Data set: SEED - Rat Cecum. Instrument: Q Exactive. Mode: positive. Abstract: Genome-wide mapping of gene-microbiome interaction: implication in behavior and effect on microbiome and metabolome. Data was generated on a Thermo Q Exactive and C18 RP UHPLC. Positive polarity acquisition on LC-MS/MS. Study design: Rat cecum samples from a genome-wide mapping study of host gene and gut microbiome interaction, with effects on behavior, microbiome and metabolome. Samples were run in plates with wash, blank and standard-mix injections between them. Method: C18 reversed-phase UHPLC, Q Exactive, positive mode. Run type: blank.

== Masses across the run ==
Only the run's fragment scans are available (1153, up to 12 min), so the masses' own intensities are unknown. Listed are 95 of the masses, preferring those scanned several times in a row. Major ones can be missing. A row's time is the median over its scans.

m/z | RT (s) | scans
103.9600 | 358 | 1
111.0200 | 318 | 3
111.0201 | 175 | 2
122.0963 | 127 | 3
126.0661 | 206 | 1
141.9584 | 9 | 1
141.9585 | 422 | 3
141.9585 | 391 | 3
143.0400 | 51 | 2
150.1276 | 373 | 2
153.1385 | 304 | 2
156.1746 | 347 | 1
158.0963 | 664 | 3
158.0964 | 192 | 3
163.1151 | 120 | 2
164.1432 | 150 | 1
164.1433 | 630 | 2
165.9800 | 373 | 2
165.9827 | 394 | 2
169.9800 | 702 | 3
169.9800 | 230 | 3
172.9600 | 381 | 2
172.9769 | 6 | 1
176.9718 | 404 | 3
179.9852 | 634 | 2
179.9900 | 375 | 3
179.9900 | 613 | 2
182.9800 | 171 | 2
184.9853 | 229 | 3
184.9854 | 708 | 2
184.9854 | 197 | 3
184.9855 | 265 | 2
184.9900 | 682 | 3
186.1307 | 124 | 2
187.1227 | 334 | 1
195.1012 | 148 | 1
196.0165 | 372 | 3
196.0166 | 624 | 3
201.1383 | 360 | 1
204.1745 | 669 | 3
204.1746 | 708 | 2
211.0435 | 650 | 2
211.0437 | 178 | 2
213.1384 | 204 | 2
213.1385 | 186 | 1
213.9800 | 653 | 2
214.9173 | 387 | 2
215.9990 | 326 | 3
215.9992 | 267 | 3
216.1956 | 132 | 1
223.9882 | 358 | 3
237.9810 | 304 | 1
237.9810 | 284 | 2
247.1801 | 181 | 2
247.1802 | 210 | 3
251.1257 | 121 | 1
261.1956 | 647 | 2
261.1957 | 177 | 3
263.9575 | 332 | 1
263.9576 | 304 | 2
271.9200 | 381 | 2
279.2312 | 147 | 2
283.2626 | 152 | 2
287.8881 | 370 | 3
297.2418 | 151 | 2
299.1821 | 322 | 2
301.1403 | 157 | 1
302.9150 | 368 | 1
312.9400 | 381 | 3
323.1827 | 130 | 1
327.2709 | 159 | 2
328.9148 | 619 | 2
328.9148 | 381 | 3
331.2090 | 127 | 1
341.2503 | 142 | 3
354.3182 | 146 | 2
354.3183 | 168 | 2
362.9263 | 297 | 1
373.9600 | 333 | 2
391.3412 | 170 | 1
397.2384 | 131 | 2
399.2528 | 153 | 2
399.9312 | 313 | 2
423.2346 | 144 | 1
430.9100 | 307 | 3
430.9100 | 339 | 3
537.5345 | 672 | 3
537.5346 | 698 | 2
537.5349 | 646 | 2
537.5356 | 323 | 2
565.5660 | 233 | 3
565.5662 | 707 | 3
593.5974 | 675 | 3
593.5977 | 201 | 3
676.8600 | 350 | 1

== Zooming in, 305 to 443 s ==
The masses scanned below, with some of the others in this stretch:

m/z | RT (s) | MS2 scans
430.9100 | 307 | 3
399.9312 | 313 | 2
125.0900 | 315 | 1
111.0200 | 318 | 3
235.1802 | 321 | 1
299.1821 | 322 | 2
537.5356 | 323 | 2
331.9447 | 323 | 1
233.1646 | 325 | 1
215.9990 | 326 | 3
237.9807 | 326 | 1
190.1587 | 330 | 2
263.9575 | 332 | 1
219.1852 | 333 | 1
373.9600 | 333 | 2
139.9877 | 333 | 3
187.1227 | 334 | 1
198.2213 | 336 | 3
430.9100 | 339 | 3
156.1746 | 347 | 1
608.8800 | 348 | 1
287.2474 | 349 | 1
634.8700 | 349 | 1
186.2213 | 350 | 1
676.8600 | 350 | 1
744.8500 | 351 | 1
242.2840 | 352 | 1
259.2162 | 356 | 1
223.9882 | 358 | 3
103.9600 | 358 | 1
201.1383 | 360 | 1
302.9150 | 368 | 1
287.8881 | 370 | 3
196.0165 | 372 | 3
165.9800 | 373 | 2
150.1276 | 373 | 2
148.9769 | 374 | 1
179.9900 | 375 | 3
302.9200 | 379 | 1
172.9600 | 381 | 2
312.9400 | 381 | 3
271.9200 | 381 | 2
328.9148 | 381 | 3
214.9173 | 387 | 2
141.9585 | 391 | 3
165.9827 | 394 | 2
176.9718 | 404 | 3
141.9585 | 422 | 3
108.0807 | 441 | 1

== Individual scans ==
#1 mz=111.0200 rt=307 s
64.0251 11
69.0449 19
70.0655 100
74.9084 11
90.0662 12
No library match. No confident formula.

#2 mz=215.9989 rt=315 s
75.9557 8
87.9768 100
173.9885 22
Best ion formula, uncertain: C7H7ClN3OS+. This scan alone may not settle the call.

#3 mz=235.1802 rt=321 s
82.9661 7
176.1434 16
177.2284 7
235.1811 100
C14H23N2O+; most likely C14H22N2O as [M+H]+. No structure assigned.
Assigned peaks: m/z 176.1434 C12H18N+ (C2H5NO lost) | m/z 235.1811 precursor

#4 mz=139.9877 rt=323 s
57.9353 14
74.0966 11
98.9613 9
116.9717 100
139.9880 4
Likely inorganic or metal-containing ion. This scan alone may not settle the call.

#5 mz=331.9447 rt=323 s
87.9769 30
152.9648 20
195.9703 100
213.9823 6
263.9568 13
Likely inorganic or metal-containing ion.

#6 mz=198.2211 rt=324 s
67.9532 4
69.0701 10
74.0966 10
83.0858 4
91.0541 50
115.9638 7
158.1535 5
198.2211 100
C13H28N+; most likely C13H27N as [M+H]+. No structure assigned.

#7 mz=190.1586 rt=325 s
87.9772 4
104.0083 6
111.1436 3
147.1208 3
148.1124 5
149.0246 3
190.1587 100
Ion formula C13H20N+; adduct and structure open. This scan alone may not settle the call.

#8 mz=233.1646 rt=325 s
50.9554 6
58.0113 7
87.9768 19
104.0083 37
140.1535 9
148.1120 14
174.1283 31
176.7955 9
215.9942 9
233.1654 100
Best ion formula, uncertain: C14H21N2O+.

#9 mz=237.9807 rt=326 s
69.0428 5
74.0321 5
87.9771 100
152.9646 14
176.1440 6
Likely inorganic or metal-containing ion.

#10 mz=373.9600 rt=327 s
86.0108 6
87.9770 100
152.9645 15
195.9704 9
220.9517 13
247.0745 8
Likely inorganic or metal-containing ion.

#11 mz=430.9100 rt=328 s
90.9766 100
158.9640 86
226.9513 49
Likely salt cluster ion.

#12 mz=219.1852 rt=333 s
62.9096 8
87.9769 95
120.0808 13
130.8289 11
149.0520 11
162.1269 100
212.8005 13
C14H23N2+; most likely C14H22N2 as [M+H]+. No structure assigned. Much of the strong signal is not assigned to this ion.

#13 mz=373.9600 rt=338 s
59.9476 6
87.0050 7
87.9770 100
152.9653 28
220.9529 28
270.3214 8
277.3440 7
Likely inorganic or metal-containing ion.

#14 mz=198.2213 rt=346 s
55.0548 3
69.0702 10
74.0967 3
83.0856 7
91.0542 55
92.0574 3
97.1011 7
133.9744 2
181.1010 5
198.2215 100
Ion formula C13H28N+; adduct and structure open.

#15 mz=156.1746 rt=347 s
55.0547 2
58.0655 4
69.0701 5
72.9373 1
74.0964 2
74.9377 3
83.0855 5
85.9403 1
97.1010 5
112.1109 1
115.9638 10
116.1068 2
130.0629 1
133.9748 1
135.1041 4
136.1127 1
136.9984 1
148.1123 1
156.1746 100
Best ion formula, uncertain: C10H22N+.
Assigned peaks: m/z 55.0547 C4H7+ (C6H15N lost) | m/z 58.0655 C3H8N+ (C7H14 lost) | m/z 69.0701 C5H9+ (C5H13N lost) | m/z 74.0964 C4H12N+ (C6H10 lost) | m/z 83.0855 C6H11+ (C4H11N lost) | m/z 97.1010 C7H13+ (C3H9N lost) | m/z 156.1746 precursor

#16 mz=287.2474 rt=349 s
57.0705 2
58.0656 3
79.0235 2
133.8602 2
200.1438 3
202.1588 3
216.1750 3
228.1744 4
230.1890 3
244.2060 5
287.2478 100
Best ion formula, uncertain: C19H31N2+.
Assigned peaks: m/z 57.0705 C4H9+ | m/z 58.0656 C3H8N+ | m/z 200.1438 C14H18N+ (C5H13N lost) | m/z 202.1588 C14H20N+ (C5H11N lost) | m/z 216.1750 C15H22N+ (C4H9N lost) | m/z 228.1744 C16H22N+ (C3H9N lost) | m/z 230.1890 C16H24N+ (C3H7N lost) | m/z 244.2060 C17H26N+ (C2H5N lost) | m/z 287.2478 precursor
Ranked candidates for C19H30N2 [M+H]+: 32% CN1CCc2c(cc(C(C)(C)C)cc2N2CCCCC2)C1 | 68% something else

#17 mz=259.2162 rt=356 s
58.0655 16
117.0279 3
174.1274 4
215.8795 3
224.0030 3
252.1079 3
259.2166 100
Best ion formula, uncertain: C17H27N2+.
Assigned peaks: m/z 58.0655 C3H8N+ | m/z 174.1274 C12H16N+ (C5H11N lost) | m/z 259.2166 precursor

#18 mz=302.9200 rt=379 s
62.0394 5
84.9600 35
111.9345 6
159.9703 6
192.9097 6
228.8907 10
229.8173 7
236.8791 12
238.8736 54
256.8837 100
Likely inorganic or metal-containing ion.

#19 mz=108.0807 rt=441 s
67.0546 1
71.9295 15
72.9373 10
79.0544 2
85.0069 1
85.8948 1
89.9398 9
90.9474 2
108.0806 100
Best ion formula, uncertain: C7H10N+.

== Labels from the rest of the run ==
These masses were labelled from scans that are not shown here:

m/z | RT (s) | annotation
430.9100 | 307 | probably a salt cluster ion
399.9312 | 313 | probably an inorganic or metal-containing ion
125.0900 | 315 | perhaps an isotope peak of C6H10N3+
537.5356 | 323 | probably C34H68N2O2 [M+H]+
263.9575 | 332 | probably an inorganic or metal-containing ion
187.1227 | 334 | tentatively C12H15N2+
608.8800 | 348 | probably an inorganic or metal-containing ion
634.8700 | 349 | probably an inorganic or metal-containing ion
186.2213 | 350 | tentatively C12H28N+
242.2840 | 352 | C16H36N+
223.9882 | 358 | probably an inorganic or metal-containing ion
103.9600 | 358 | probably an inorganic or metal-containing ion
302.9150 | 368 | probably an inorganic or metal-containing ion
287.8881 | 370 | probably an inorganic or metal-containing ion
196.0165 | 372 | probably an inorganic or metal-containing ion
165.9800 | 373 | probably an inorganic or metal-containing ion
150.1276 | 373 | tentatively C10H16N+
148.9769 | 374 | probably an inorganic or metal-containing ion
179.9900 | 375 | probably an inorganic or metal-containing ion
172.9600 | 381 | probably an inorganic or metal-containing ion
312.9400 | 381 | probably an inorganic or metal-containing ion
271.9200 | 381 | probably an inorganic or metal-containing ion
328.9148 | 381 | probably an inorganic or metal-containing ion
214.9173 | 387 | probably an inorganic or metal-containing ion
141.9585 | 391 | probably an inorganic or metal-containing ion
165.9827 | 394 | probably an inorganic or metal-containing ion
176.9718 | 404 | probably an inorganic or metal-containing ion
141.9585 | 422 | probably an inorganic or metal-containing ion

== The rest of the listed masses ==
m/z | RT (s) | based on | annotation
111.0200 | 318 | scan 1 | no label
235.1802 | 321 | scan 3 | probably C14H22N2O [M+H]+
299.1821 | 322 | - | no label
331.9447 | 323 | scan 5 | probably an inorganic or metal-containing ion
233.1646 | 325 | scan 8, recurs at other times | tentatively C14H21N2O+ (perhaps background, or a peak's tail)
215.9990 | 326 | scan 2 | tentatively C7H7ClN3OS+
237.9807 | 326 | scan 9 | probably an inorganic or metal-containing ion
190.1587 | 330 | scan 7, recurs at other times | probably C13H20N+ (perhaps background, or a peak's tail)
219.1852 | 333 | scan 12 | probably C14H22N2 [M+H]+ (the spectrum may be mixed)
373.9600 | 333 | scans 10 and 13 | probably an inorganic or metal-containing ion
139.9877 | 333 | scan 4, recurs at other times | probably an inorganic or metal-containing ion (perhaps background, or a peak's tail)
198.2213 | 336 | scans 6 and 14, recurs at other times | probably C13H27N [M+H]+ (perhaps background, or a peak's tail)
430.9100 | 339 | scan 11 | probably a salt cluster ion
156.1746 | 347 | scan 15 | tentatively C10H22N+
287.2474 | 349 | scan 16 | tentatively C19H31N2+
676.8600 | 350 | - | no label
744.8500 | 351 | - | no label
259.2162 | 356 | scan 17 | tentatively C17H27N2+
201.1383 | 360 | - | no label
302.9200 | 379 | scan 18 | probably an inorganic or metal-containing ion
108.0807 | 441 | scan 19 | tentatively C7H10N+